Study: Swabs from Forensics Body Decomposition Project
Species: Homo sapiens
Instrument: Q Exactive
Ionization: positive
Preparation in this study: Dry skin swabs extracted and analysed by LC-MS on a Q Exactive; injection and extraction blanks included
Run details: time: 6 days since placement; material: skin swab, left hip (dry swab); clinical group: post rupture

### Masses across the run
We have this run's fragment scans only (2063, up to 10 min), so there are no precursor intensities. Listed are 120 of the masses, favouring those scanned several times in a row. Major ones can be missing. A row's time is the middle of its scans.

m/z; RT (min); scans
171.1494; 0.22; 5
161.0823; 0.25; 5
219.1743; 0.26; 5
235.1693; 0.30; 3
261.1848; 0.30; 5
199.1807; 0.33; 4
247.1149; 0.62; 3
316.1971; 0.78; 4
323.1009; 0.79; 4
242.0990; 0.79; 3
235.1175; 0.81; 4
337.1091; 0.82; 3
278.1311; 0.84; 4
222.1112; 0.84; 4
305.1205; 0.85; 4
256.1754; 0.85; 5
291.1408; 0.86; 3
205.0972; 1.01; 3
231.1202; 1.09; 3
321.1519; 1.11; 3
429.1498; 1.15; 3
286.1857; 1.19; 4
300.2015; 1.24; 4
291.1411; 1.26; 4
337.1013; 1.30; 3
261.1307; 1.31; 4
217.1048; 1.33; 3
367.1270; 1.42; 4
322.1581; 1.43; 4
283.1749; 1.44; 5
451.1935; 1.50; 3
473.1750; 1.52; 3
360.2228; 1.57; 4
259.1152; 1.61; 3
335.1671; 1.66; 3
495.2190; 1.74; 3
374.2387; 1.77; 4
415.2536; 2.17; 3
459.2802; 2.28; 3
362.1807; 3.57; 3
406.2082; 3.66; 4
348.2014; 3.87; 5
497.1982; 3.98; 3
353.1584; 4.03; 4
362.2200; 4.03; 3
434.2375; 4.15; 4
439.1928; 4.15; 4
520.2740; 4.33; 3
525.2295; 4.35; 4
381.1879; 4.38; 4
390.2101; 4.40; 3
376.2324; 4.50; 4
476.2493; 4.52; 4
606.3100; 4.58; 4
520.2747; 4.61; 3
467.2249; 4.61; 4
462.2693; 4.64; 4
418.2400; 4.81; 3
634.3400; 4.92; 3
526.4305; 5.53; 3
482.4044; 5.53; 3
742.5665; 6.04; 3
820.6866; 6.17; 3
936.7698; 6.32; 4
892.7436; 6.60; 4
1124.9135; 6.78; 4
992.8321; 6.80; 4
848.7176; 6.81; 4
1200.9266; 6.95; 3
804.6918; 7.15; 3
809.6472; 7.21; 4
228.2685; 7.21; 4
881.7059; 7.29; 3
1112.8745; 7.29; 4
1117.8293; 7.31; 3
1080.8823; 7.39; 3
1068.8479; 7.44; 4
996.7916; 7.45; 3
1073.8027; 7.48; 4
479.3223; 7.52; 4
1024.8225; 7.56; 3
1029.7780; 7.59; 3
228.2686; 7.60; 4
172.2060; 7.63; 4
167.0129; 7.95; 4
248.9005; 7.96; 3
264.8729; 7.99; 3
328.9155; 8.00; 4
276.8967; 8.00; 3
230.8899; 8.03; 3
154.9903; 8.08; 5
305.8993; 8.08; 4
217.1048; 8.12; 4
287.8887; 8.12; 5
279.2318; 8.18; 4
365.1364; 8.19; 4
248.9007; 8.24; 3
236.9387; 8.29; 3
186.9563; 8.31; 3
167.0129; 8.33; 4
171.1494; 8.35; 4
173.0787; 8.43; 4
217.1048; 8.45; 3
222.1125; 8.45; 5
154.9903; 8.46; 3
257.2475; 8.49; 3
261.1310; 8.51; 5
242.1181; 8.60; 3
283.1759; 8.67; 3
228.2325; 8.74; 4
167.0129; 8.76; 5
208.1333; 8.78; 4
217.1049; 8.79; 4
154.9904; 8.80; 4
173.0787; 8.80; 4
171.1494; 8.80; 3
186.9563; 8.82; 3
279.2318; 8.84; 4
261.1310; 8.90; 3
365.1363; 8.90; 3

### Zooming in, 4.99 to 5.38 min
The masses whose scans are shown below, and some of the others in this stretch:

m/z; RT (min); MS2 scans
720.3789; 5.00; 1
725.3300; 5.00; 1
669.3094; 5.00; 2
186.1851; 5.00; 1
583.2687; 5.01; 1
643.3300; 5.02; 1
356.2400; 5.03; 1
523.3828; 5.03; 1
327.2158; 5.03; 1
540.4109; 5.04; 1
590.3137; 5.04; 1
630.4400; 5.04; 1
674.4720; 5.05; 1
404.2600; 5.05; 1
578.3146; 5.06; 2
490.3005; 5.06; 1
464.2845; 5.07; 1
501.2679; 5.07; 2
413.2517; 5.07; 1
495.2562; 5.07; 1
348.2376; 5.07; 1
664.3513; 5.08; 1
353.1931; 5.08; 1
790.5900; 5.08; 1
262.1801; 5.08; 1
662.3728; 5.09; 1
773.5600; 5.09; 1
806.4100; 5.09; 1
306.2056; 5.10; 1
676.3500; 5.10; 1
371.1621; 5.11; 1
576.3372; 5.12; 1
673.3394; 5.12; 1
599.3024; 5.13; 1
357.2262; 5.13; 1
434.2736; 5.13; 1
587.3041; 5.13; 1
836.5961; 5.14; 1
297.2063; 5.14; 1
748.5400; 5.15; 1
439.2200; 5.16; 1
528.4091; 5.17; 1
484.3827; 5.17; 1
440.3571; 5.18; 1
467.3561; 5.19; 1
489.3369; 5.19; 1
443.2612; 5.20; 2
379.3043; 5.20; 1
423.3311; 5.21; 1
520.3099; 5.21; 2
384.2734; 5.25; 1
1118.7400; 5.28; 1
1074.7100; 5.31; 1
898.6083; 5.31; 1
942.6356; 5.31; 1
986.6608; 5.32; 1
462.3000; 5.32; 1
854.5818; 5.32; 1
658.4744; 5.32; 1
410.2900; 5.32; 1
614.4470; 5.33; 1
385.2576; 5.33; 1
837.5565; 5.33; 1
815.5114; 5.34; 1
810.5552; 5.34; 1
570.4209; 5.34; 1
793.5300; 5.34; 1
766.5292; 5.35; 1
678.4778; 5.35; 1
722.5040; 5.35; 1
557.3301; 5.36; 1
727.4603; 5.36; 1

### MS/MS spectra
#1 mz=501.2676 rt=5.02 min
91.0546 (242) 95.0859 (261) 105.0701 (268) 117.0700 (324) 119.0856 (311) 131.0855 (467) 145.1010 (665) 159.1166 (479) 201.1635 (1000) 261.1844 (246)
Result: C25H41O10+; most likely C25H40O10 as [M+H]+. No structure assigned. Estimated probability 0.79.
Fragment ions:
91.0546: C7H7+
95.0859: C7H11+
105.0701: C8H9+
117.0700: C9H9+
119.0856: C9H11+
131.0855: C10H11+
145.1010: C11H13+
159.1166: C12H15+
201.1635: C15H21+
261.1844: C17H25O2+

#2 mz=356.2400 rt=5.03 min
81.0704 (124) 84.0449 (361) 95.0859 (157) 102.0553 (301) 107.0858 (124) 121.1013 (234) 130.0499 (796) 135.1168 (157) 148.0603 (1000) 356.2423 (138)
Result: Tentatively the lipid FA 14:1 amide of glutamic acid (C19H33NO5, [M+H]+). Estimated probability 0.66.
Fragment ions:
81.0704: C6H9+
84.0449: C4H6NO+
95.0859: C7H11+
102.0553: C4H8NO2+
107.0858: C8H11+
121.1013: C9H13+
130.0499: C5H8NO3+
135.1168: C10H15+
148.0603: C5H10NO4+
356.2423: C19H34NO5+ (precursor)

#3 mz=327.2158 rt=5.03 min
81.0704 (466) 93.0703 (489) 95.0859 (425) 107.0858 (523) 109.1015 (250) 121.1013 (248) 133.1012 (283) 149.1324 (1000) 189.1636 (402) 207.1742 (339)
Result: C18H31O5+; most likely C18H30O5 as [M+H]+. No structure assigned. Estimated probability 0.94.
Fragment ions:
81.0704: C6H9+
93.0703: C7H9+
95.0859: C7H11+
107.0858: C8H11+
109.1015: C8H13+
121.1013: C9H13+
149.1324: C11H17+
189.1636: C14H21+
207.1742: C14H23O+

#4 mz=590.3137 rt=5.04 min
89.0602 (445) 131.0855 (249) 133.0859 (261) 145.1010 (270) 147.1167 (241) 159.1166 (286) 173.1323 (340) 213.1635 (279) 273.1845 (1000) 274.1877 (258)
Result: C28H48NO12+; most likely C28H44O12 as [M+NH4]+. No structure assigned. Estimated probability 0.97.
Fragment ions:
89.0602: C4H9O2+
131.0855: C10H11+
145.1010: C11H13+
147.1167: C11H15+
159.1166: C12H15+
173.1323: C13H17+
213.1635: C16H21+
273.1845: C18H25O2+

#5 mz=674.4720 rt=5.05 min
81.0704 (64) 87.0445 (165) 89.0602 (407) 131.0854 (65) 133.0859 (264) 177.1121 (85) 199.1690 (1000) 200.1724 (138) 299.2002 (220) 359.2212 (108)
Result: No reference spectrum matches. Candidate ion formulas, none certain: C36H69NO8P+, score 0.11. By mass alone: 89.0602 C4H9O2+, 87.0445 C4H7O2+, 81.0704 C6H9+. Commonly read as 89.0602 (polyethylene glycol unit), though other structures fit.

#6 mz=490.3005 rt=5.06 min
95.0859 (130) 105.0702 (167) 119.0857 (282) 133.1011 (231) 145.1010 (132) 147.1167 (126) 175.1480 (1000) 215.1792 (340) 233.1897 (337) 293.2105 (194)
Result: C24H44NO9+; most likely C24H40O9 as [M+NH4]+. No structure assigned. Estimated probability 0.95.
Fragment ions:
95.0859: C7H11+
105.0702: C8H9+
119.0857: C9H11+
145.1010: C11H13+
147.1167: C11H15+
175.1480: C13H19+
215.1792: C16H23+
233.1897: C16H25O+
293.2105: C18H29O3+

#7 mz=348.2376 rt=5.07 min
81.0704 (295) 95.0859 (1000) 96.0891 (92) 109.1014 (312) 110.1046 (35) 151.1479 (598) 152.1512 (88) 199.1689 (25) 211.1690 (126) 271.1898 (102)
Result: C17H34NO6+; most likely C17H30O6 as [M+NH4]+. No structure assigned. Estimated probability 0.99.
Fragment ions:
81.0704: C6H9+
95.0859: C7H11+
109.1014: C8H13+
151.1479: C11H19+
211.1690: C13H23O2+
271.1898: C15H27O4+ (loss of C2H7NO2)
Chance of each structure for C17H30O6 [M+NH4]+:
(3,7-diacetyloxy-2,8-dimethylnonan-5-yl) acetate, CC(=O)OC(CC(OC(C)=O)C(C)C)CC(OC(C)=O)C(C)C (0.11)
2,2-bis(acetyloxymethyl)nonyl acetate, CCCCCCCC(COC(C)=O)(COC(C)=O)COC(C)=O (0.04)
something else (0.85)

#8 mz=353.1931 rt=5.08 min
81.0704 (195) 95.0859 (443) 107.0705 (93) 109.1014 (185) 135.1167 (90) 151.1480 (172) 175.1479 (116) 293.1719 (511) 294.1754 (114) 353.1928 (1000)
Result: Comes out with scan 7, and together they fit one molecule, C17H30O6, as [M+NH4]+ there and [M+Na]+ here. The ion is then C17H30NaO6+.
Fragment ions:
81.0704: C6H9+
95.0859: C7H11+
107.0705: C4H11O3+
109.1014: C8H13+
135.1167: C10H15+
151.1480: C11H19+
293.1719: C15H26NaO4+ (loss of C2H4O2)
353.1928: C17H30NaO6+ (precursor)

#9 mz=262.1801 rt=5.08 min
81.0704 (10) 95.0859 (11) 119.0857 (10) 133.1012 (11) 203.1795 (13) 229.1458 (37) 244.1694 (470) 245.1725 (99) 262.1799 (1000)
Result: C16H24NO2+; most likely C16H23NO2 as [M+H]+. No structure assigned. Estimated probability 0.87.
Fragment ions:
244.1694: C16H22NO+ (loss of H2O)
262.1799: C16H24NO2+ (precursor)

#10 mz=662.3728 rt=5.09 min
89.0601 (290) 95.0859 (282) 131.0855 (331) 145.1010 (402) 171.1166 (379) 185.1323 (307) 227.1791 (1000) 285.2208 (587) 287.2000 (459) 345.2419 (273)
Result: C32H56NO13+; most likely C32H52O13 as [M+NH4]+. No structure assigned. Estimated probability 0.90.
Fragment ions:
89.0601: C4H9O2+
95.0859: C7H11+
131.0855: C10H11+
145.1010: C11H13+
171.1166: C13H15+
185.1323: C14H17+
227.1791: C17H23+
285.2208: C20H29O+
287.2000: C19H27O2+
345.2419: C22H33O3+

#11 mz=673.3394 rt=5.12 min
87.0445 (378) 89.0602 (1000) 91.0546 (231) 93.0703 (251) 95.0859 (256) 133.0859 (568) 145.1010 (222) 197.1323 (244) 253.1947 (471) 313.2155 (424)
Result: C33H53O14+; most likely C33H52O14 as [M+H]+. No structure assigned. A better scan would help confirm this. Estimated probability 0.71.
Fragment ions:
87.0445: C4H7O2+
89.0602: C4H9O2+
91.0546: C7H7+
93.0703: C7H9+
95.0859: C7H11+
145.1010: C11H13+
197.1323: C15H17+
253.1947: C19H25+
313.2155: C21H29O2+

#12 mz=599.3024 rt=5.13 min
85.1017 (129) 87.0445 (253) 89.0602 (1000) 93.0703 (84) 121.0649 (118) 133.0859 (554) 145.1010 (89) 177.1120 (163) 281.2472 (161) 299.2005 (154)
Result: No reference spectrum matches. No confident formula. By mass alone: 89.0602 C4H9O2+, 87.0445 C4H7O2+, 85.1017 C6H13+. Commonly read as 89.0602 (polyethylene glycol unit), though other structures fit.

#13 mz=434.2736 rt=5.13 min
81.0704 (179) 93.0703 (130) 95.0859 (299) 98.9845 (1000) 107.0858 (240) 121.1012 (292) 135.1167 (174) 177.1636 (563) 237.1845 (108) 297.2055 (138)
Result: C21H40NO8+; most likely C21H36O8 as [M+NH4]+. No structure assigned. Estimated probability 0.97.
Fragment ions:
81.0704: C6H9+
93.0703: C7H9+
95.0859: C7H11+
107.0858: C8H11+
121.1012: C9H13+
135.1167: C10H15+
177.1636: C13H21+
237.1845: C15H25O2+
297.2055: C17H29O4+

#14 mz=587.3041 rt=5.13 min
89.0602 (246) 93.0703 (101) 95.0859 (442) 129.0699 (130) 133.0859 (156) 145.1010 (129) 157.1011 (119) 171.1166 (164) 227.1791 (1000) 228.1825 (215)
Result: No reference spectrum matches. No confident formula. By mass alone: 89.0602 C4H9O2+. Commonly read as 89.0602 (polyethylene glycol unit), though other structures fit.

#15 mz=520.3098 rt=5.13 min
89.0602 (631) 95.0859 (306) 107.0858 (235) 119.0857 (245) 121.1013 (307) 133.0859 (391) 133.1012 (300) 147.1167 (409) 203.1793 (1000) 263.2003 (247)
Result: Ion formula probably C29H46NO5S+. The call may need more than this one scan. Estimated probability 0.51.
Fragment ions:
95.0859: C7H11+
107.0858: C8H11+
119.0857: C9H11+
121.1013: C9H13+
147.1167: C11H15+
203.1793: C15H23+
263.2003: C17H27O2+

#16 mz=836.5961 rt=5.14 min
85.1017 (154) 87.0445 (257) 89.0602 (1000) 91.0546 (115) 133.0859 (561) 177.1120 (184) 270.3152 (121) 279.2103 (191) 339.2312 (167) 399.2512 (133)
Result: Ion formula probably C46H82N3O10+. Another ion of the same compound would help confirm this. Estimated probability 0.63.
Fragment ions:
85.1017: C6H13+
87.0445: C4H7O2+
91.0546: C7H7+
270.3152: C18H40N+

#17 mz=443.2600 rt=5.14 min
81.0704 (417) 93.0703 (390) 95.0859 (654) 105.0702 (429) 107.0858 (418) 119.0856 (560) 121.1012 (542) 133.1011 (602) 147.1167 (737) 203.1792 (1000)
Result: Ion formula probably C23H39O8+. Estimated probability 0.56.
Fragment ions:
81.0704: C6H9+
93.0703: C7H9+
95.0859: C7H11+
105.0702: C8H9+
107.0858: C8H11+
119.0856: C9H11+
121.1012: C9H13+
147.1167: C11H15+
203.1792: C15H23+
Chance of each structure for C23H38O8 [M+H]+:
Cochliobolin E, CC(=O)OCC1C2C(COC3OC(CO)C(O)C(O)C3O)=C(C)C1(C)CCC2C(C)C (0.11)
something else (0.89)

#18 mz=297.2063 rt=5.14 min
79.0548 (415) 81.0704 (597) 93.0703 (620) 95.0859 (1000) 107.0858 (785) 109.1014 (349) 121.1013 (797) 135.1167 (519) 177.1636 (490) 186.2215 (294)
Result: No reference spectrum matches. Candidate ion formulas, none certain: C17H29O4+, score 0.38. By mass alone: 81.0704 C6H9+, 79.0548 C6H7+.

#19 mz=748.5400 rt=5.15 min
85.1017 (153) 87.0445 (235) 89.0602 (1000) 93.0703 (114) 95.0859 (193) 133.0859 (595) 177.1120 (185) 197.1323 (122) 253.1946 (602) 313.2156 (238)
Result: C36H78NO14+; most likely C36H74O14 as [M+NH4]+. No structure assigned. Estimated probability 0.80. Class: Organooxygen compounds.
Fragment ions:
85.1017: C6H13+
87.0445: C4H7O2+
89.0602: C4H9O2+
93.0703: C7H9+
95.0859: C7H11+
197.1323: C15H17+
253.1946: C19H25+
313.2156: C21H29O2+
Chance of each structure for C36H74O14 [M+NH4]+:
CCCCCCCCCCOCCOCCOCCOCCOCCOCCOCCOCCOCCOCCOCCOCCOCCO (0.44)
something else (0.56)

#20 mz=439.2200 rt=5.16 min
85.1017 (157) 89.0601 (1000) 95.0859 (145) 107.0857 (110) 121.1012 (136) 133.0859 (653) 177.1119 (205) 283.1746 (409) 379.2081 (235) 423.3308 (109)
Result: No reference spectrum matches. No confident formula. By mass alone: 89.0601 C4H9O2+, 85.1017 C6H13+. Commonly read as 89.0601 (polyethylene glycol unit), though other structures fit.

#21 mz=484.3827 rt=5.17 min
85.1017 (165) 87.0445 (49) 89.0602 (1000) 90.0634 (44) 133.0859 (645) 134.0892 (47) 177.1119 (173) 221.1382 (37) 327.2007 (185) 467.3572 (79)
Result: C24H54NO8+; most likely C24H50O8 as [M+NH4]+. No structure assigned. Estimated probability 0.98.
Fragment ions:
85.1017: C6H13+
87.0445: C4H7O2+
89.0602: C4H9O2+
327.2007: C14H31O8+
467.3572: C24H51O8+ (loss of NH3)
Chance of each structure for C24H50O8 [M+NH4]+:
CCCCCCCCCCOCCOCCOCCOCCOCCOCCOCCO (0.50)
something else (0.50)

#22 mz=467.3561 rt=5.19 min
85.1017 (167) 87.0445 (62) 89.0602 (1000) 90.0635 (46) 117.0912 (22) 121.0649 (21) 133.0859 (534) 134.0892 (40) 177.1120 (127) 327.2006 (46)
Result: Appears at about the same time as scan 21, and the two masses fit one molecule, C24H50O8, as [M+NH4]+ there and [M+H]+ here. The ion is then C24H51O8+.
Fragment ions:
85.1017: C6H13+
87.0445: C4H7O2+
89.0602: C4H9O2+
327.2006: C14H31O8+
Chance of each structure for C24H50O8 [M+H]+:
CCCCCCCCCCOCCOCCOCCOCCOCCOCCOCCO (0.47)
something else (0.53)

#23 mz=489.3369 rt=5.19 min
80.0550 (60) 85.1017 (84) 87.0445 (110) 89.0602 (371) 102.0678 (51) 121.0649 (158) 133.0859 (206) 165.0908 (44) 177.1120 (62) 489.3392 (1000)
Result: Appears at about the same time as scan 21, and the two masses fit one molecule, C24H50O8, as [M+NH4]+ there and [M+Na]+ here. That would make the ion C24H50NaO8+.
Fragment ions:
85.1017: C6H13+
87.0445: C4H7O2+
89.0602: C4H9O2+
121.0649: C8H9O+
165.0908: C10H13O2+
489.3392: C24H50NaO8+ (precursor)

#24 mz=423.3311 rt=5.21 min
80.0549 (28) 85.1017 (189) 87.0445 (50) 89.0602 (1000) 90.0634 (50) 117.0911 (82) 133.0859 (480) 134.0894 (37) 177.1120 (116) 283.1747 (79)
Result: Tentatively CCCCCCCCCCOCCOCCOCCOCCOCCOCCO or a related isomer (C22H46O7, [M+H]+). Estimated probability 0.63.
Fragment ions:
85.1017: C6H13+
87.0445: C4H7O2+
89.0602: C4H9O2+
117.0911: C6H13O2+
283.1747: C12H27O7+

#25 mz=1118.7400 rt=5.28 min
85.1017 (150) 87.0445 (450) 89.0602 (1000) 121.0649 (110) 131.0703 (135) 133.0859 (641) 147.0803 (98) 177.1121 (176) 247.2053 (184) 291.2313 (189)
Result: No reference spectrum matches. No confident formula. By mass alone: 89.0602 C4H9O2+, 87.0445 C4H7O2+, 85.1017 C6H13+. Commonly read as 89.0602 (polyethylene glycol unit), though other structures fit.

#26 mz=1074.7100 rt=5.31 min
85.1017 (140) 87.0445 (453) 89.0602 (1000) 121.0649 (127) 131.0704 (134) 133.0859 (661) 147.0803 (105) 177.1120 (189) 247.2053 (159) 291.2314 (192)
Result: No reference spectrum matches. No confident formula. By mass alone: 89.0602 C4H9O2+, 87.0445 C4H7O2+, 85.1017 C6H13+. Commonly read as 89.0602 (polyethylene glycol unit), though other structures fit.

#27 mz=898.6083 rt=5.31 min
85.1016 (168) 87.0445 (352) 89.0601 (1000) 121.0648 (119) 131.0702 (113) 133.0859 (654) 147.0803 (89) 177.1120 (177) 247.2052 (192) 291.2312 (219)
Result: Tentatively CCCCCCCCCc1ccc(OCCOCCOCCOCCOCCOCCOCCOCCOCCOCCOCCOCCOCCOCCOCCO)cc1 or a related isomer (C45H84O16, [M+NH4]+). Estimated probability 0.52.
Fragment ions:
85.1016: C6H13+
87.0445: C4H7O2+
89.0601: C4H9O2+
121.0648: C8H9O+
131.0702: C6H11O3+
147.0803: C10H11O+
247.2052: C17H27O+
291.2312: C19H31O2+
Chance of each structure for C45H84O16 [M+NH4]+:
CCCCCCCCCc1ccc(OCCOCCOCCOCCOCCOCCOCCOCCOCCOCCOCCOCCOCCOCCOCCO)cc1 (0.39)
CCC(C)CCC(CC)c1ccc(OCCOCCOCCOCCOCCOCCOCCOCCOCCOCCOCCOCCOCCOCCOCCO)cc1 (0.04)
something else (0.57)

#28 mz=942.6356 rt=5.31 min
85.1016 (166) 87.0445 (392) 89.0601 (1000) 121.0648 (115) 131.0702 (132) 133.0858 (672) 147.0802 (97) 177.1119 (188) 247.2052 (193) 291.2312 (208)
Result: Tentatively CCCCCCCCCc1ccc(OCCOCCOCCOCCOCCOCCOCCOCCOCCOCCOCCOCCOCCOCCOCCOCCO)cc1 or a related isomer (C47H88O17, [M+NH4]+). Estimated probability 0.51.
Fragment ions:
85.1016: C6H13+
87.0445: C4H7O2+
89.0601: C4H9O2+
121.0648: C8H9O+
131.0702: C6H11O3+
147.0802: C10H11O+
247.2052: C17H27O+
291.2312: C19H31O2+
Chance of each structure for C47H88O17 [M+NH4]+:
CCCCCCCCCc1ccc(OCCOCCOCCOCCOCCOCCOCCOCCOCCOCCOCCOCCOCCOCCOCCOCCO)cc1 (0.22)
something else (0.78)

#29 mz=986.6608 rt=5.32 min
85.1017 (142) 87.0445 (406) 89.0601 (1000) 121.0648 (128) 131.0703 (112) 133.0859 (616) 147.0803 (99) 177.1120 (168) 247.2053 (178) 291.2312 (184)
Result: Tentatively CCCCCCCCCc1ccc(OCCOCCOCCOCCOCCOCCOCCOCCOCCOCCOCCOCCOCCOCCOCCOCCOCCO)cc1 or a related isomer (C49H92O18, [M+NH4]+). Estimated probability 0.52.
Fragment ions:
85.1017: C6H13+
87.0445: C4H7O2+
89.0601: C4H9O2+
121.0648: C8H9O+
131.0703: C6H11O3+
147.0803: C10H11O+
247.2053: C17H27O+
291.2312: C19H31O2+
Chance of each structure for C49H92O18 [M+NH4]+:
CCCCCCCCCc1ccc(OCCOCCOCCOCCOCCOCCOCCOCCOCCOCCOCCOCCOCCOCCOCCOCCOCCO)cc1 (0.37)
CCCCCCC(C)(C)c1ccc(OCCOCCOCCOCCOCCOCCOCCOCCOCCOCCOCCOCCOCCOCCOCCOCCOCCO)cc1 (0.08)
CCCCCC(C)(CC)c1ccc(OCCOCCOCCOCCOCCOCCOCCOCCOCCOCCOCCOCCOCCOCCOCCOCCOCCO)cc1 (0.07)
something else (0.48)

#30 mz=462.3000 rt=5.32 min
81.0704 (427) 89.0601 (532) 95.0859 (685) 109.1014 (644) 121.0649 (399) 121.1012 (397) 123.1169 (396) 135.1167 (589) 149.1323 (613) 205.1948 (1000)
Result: C23H44NO8+; most likely C23H40O8 as [M+NH4]+. No structure assigned. Estimated probability 0.94.
Fragment ions:
81.0704: C6H9+
89.0601: C4H9O2+
95.0859: C7H11+
109.1014: C8H13+
121.0649: C8H9O+
121.1012: C9H13+
123.1169: C9H15+
135.1167: C10H15+
149.1323: C11H17+
205.1948: C15H25+

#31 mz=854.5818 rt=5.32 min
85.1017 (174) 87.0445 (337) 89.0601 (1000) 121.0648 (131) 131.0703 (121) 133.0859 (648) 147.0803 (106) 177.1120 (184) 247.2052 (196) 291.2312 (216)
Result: Tentatively CCCCCCCCCc1ccc(OCCOCCOCCOCCOCCOCCOCCOCCOCCOCCOCCOCCOCCOCCO)cc1 or a related isomer (C43H80O15, [M+NH4]+). Estimated probability 0.52.
Fragment ions:
85.1017: C6H13+
87.0445: C4H7O2+
89.0601: C4H9O2+
121.0648: C8H9O+
131.0703: C6H11O3+
147.0803: C10H11O+
247.2052: C17H27O+
291.2312: C19H31O2+
Chance of each structure for C43H80O15 [M+NH4]+:
CCCCCCCCCc1ccc(OCCOCCOCCOCCOCCOCCOCCOCCOCCOCCOCCOCCOCCOCCO)cc1 (0.33)
CCC(C)CCC(CC)c1ccc(OCCOCCOCCOCCOCCOCCOCCOCCOCCOCCOCCOCCOCCOCCO)cc1 (0.06)
CCCCCCC(C)(C)c1ccc(OCCOCCOCCOCCOCCOCCOCCOCCOCCOCCOCCOCCOCCOCCO)cc1 (0.04)
something else (0.57)

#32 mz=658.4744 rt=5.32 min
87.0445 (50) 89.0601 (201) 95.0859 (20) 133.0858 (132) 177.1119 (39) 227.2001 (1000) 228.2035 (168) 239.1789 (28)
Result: Tentatively CCCCCCCCCCCC(=O)OCCOCCOCCOCCOCCOCCOCCOCCOCCOCCO or a related isomer (C32H64O12, [M+NH4]+). Estimated probability 0.68.
Fragment ions:
87.0445: C4H7O2+
89.0601: C4H9O2+
227.2001: C14H27O2+

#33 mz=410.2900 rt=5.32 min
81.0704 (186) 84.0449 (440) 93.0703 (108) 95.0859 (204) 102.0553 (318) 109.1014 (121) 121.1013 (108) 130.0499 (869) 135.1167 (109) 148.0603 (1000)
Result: C23H40NO5+; most likely C23H39NO5 as [M+H]+. No structure assigned. Estimated probability 0.97.
Fragment ions:
81.0704: C6H9+
84.0449: C4H6NO+
93.0703: C7H9+
95.0859: C7H11+
102.0553: C4H8NO2+
109.1014: C8H13+
121.1013: C9H13+
130.0499: C5H8NO3+
135.1167: C10H15+
148.0603: C5H10NO4+

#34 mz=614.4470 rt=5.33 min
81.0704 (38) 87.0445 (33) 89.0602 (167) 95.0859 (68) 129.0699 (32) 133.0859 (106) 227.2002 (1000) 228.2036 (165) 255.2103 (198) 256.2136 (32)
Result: C30H64NO11+; most likely C30H60O11 as [M+NH4]+. No structure assigned. Estimated probability 0.81.
Fragment ions:
89.0602: C4H9O2+
95.0859: C7H11+
227.2002: C14H27O2+
255.2103: C19H27+
Chance of each structure for C30H60O11 [M+NH4]+:
CCCCCCCCCCCC(=O)OCCOCCOCCOCCOCCOCCOCCOCCOCCO (0.49)
something else (0.51)

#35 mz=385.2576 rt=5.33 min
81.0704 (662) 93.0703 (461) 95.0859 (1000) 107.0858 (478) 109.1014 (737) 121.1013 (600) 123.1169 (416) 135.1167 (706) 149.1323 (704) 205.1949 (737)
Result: C21H37O6+; most likely C21H36O6 as [M+H]+. No structure assigned. Estimated probability 0.83.
Fragment ions:
81.0704: C6H9+
93.0703: C7H9+
95.0859: C7H11+
107.0858: C8H11+
109.1014: C8H13+
121.1013: C9H13+
123.1169: C9H15+
135.1167: C10H15+
149.1323: C11H17+
205.1949: C15H25+

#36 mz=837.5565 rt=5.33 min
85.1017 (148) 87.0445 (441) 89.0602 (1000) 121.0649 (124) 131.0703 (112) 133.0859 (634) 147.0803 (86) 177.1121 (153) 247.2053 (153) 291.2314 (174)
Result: Comes out with scan 31, and together they fit one molecule, C43H80O15, as [M+NH4]+ there and [M+H]+ here. Tentatively CCCCCCCCCc1ccc(OCCOCCOCCOCCOCCOCCOCCOCCOCCOCCOCCOCCOCCOCCO)cc1 or a related isomer (C43H80O15, [M+H]+). Estimated probability 0.51.
Fragment ions:
85.1017: C6H13+
87.0445: C4H7O2+
89.0602: C4H9O2+
121.0649: C8H9O+
131.0703: C6H11O3+
147.0803: C10H11O+
247.2053: C17H27O+
291.2314: C19H31O2+
Chance of each structure for C43H80O15 [M+H]+:
CCCCCCCCCc1ccc(OCCOCCOCCOCCOCCOCCOCCOCCOCCOCCOCCOCCOCCOCCO)cc1 (0.42)
CCC(C)CCC(CC)c1ccc(OCCOCCOCCOCCOCCOCCOCCOCCOCCOCCOCCOCCOCCOCCO)cc1 (0.03)
something else (0.55)

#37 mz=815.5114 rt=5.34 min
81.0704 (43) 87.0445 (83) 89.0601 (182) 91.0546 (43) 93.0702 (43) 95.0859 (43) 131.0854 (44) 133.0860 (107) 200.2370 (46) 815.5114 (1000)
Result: Tentatively CCCCCCCCCc1ccc(OCCOCCOCCOCCOCCOCCOCCOCCOCCOCCOCCOCCOCCO)cc1 or a related isomer (C41H76O14, [M+Na]+). Another ion of the same compound would help confirm this. Estimated probability 0.52.
Fragment ions:
81.0704: C6H9+
87.0445: C4H7O2+
89.0601: C4H9O2+
91.0546: C7H7+
93.0702: C7H9+
95.0859: C7H11+
131.0854: C10H11+
815.5114: C41H76NaO14+ (precursor)

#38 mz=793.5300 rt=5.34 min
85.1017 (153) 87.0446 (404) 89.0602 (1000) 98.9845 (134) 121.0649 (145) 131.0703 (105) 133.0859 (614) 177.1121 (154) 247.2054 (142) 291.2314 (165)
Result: Comes out with scan 37, and together they fit one molecule, C41H76O14, as [M+Na]+ there and [M+H]+ here. Tentatively CCCCCCCCCc1ccc(OCCOCCOCCOCCOCCOCCOCCOCCOCCOCCOCCOCCOCCO)cc1 or a related isomer (C41H76O14, [M+H]+). Estimated probability 0.52.
Fragment ions:
85.1017: C6H13+
87.0446: C4H7O2+
89.0602: C4H9O2+
121.0649: C8H9O+
131.0703: C6H11O3+
247.2054: C17H27O+
291.2314: C19H31O2+
Chance of each structure for C41H76O14 [M+H]+:
CCCCCCCCCc1ccc(OCCOCCOCCOCCOCCOCCOCCOCCOCCOCCOCCOCCOCCO)cc1 (0.31)
CCC(C)CCC(CC)c1ccc(OCCOCCOCCOCCOCCOCCOCCOCCOCCOCCOCCOCCOCCO)cc1 (0.05)
CCCCCCC(C)(C)c1ccc(OCCOCCOCCOCCOCCOCCOCCOCCOCCOCCOCCOCCOCCO)cc1 (0.03)
something else (0.61)

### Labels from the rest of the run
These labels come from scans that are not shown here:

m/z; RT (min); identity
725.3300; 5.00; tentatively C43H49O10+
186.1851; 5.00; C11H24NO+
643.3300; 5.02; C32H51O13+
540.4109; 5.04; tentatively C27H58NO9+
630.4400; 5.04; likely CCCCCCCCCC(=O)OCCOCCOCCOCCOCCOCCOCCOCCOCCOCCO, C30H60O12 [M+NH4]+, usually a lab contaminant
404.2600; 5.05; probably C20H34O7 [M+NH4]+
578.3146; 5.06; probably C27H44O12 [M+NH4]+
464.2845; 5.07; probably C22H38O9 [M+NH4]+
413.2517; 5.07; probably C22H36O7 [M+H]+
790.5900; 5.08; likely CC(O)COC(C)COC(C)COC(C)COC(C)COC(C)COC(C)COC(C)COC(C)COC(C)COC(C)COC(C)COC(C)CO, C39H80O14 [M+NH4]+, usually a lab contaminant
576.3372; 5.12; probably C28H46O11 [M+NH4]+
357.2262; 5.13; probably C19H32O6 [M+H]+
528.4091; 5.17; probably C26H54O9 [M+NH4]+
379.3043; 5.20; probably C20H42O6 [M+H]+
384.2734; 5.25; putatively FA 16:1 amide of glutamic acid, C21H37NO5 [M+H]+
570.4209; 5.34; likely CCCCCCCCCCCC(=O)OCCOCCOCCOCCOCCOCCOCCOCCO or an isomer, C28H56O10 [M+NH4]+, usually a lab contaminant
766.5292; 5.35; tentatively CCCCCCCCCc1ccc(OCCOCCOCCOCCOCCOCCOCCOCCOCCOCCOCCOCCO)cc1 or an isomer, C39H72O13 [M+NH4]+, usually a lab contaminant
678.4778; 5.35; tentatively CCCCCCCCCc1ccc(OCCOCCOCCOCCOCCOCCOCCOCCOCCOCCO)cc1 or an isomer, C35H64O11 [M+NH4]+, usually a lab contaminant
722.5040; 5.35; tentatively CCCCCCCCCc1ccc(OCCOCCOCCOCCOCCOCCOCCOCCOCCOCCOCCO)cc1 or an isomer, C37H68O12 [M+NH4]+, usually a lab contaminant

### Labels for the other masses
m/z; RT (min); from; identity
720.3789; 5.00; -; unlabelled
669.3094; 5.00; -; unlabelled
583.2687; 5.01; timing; probably [M+Na]+ of the molecule that gives 578.3146 (C27H44O12)
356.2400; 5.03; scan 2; tentatively FA 14:1 amide of glutamic acid, C19H33NO5 [M+H]+
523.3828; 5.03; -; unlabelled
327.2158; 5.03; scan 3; probably C18H30O5 [M+H]+
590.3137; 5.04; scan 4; probably C28H44O12 [M+NH4]+
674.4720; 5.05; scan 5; unlabelled
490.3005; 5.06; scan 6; probably C24H40O9 [M+NH4]+
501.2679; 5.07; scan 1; probably C25H40O10 [M+H]+
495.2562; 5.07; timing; probably [M+Na]+ of the molecule that gives 490.3005 (C24H40O9)
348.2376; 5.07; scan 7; probably C17H30O6 [M+NH4]+
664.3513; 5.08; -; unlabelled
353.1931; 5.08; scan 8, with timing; probably [M+Na]+ of the molecule that gives 348.2376 (C17H30O6)
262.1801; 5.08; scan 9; probably C16H23NO2 [M+H]+
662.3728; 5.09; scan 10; probably C32H52O13 [M+NH4]+
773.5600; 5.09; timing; probably [M+H]+ of the molecule that gives 790.5900 (C39H80O14), usually a lab contaminant
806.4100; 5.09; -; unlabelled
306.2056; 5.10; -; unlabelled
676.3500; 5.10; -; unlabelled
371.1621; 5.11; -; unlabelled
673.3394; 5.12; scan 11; probably C33H52O14 [M+H]+
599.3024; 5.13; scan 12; unlabelled
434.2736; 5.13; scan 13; probably C21H36O8 [M+NH4]+
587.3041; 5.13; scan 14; unlabelled
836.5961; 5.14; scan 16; tentatively C46H82N3O10+
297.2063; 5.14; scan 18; unlabelled
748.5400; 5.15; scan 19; probably C36H74O14 [M+NH4]+
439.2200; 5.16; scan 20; unlabelled
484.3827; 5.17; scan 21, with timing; probably [M+NH4]+ of the molecule that gives 467.3561 (C24H50O8)
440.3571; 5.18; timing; probably [M+NH4]+ of the molecule that gives 423.3311 (tentatively CCCCCCCCCCOCCOCCOCCOCCOCCOCCO or an isomer), usually a lab contaminant
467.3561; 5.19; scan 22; probably C24H50O8 [M+H]+
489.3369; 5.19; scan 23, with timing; probably [M+Na]+ of the molecule that gives 467.3561 (C24H50O8)
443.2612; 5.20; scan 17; tentatively C23H39O8+
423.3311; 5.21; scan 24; tentatively CCCCCCCCCCOCCOCCOCCOCCOCCOCCO or an isomer, C22H46O7 [M+H]+, usually a lab contaminant
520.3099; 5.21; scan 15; tentatively C29H46NO5S+
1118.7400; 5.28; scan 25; unlabelled
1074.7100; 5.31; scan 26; unlabelled
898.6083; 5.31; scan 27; tentatively CCCCCCCCCc1ccc(OCCOCCOCCOCCOCCOCCOCCOCCOCCOCCOCCOCCOCCOCCOCCO)cc1 or an isomer, C45H84O16 [M+NH4]+, usually a lab contaminant
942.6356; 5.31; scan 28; tentatively CCCCCCCCCc1ccc(OCCOCCOCCOCCOCCOCCOCCOCCOCCOCCOCCOCCOCCOCCOCCOCCO)cc1 or an isomer, C47H88O17 [M+NH4]+, usually a lab contaminant
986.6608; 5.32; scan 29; tentatively CCCCCCCCCc1ccc(OCCOCCOCCOCCOCCOCCOCCOCCOCCOCCOCCOCCOCCOCCOCCOCCOCCO)cc1 or an isomer, C49H92O18 [M+NH4]+, usually a lab contaminant
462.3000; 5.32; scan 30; probably C23H40O8 [M+NH4]+
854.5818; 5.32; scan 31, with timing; probably [M+NH4]+ of the molecule that gives 837.5565 (C43H80O15), usually a lab contaminant
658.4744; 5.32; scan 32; tentatively CCCCCCCCCCCC(=O)OCCOCCOCCOCCOCCOCCOCCOCCOCCOCCO or an isomer, C32H64O12 [M+NH4]+, usually a lab contaminant
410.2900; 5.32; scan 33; probably C23H39NO5 [M+H]+
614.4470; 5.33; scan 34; probably C30H60O11 [M+NH4]+
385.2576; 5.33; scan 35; probably C21H36O6 [M+H]+
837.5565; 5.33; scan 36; tentatively CCCCCCCCCc1ccc(OCCOCCOCCOCCOCCOCCOCCOCCOCCOCCOCCOCCOCCOCCO)cc1 or an isomer, C43H80O15 [M+H]+, usually a lab contaminant
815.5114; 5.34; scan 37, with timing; probably [M+Na]+ of the molecule that gives 793.5300 (C41H76O14), usually a lab contaminant
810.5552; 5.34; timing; probably [M+NH4]+ of the molecule that gives 793.5300 (C41H76O14), usually a lab contaminant
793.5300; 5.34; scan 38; tentatively CCCCCCCCCc1ccc(OCCOCCOCCOCCOCCOCCOCCOCCOCCOCCOCCOCCOCCO)cc1 or an isomer, C41H76O14 [M+H]+, usually a lab contaminant
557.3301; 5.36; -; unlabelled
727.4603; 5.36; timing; probably [M+Na]+ of the molecule that gives 722.5040 (C37H68O12), usually a lab contaminant

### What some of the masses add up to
- At 5.06 min, 2 masses probably come from one molecule, C27H44O12: 578.3146 [M+NH4]+ and 583.2687 [M+Na]+.
- At 5.06 min, 2 masses probably come from one molecule, C24H40O9: 490.3005 [M+NH4]+ and 495.2562 [M+Na]+.
- At 5.07 min, 2 masses probably come from one molecule, C17H30O6: 348.2376 [M+NH4]+ and 353.1931 [M+Na]+.
- At 5.08 min, 2 masses probably come from one molecule, likely CC(O)COC(C)COC(C)COC(C)COC(C)COC(C)COC(C)COC(C)COC(C)COC(C)COC(C)COC(C)COC(C)CO (C39H80O14), usually a lab contaminant: 790.5900 [M+NH4]+ and 773.5600 [M+H]+.
- At 5.19 min, 3 masses probably come from one molecule, C24H50O8: 467.3561 [M+H]+, 489.3369 [M+Na]+ and 484.3827 [M+NH4]+.
- At 5.21 min, 2 masses probably come from one molecule, tentatively CCCCCCCCCCOCCOCCOCCOCCOCCOCCO or an isomer (C22H46O7), usually a lab contaminant: 423.3311 [M+H]+ and 440.3571 [M+NH4]+.
- At 5.33 min, 2 masses probably come from one molecule, tentatively CCCCCCCCCc1ccc(OCCOCCOCCOCCOCCOCCOCCOCCOCCOCCOCCOCCOCCOCCO)cc1 or an isomer (C43H80O15), usually a lab contaminant: 837.5565 [M+H]+ and 854.5818 [M+NH4]+.
- At 5.34 min, 3 masses probably come from one molecule, tentatively CCCCCCCCCc1ccc(OCCOCCOCCOCCOCCOCCOCCOCCOCCOCCOCCOCCOCCO)cc1 or an isomer (C41H76O14), usually a lab contaminant: 793.5300 [M+H]+, 815.5114 [M+Na]+ and 810.5552 [M+NH4]+.
- At 5.35 min, 2 masses probably come from one molecule, tentatively CCCCCCCCCc1ccc(OCCOCCOCCOCCOCCOCCOCCOCCOCCOCCOCCO)cc1 or an isomer (C37H68O12), usually a lab contaminant: 722.5040 [M+NH4]+ and 727.4603 [M+Na]+.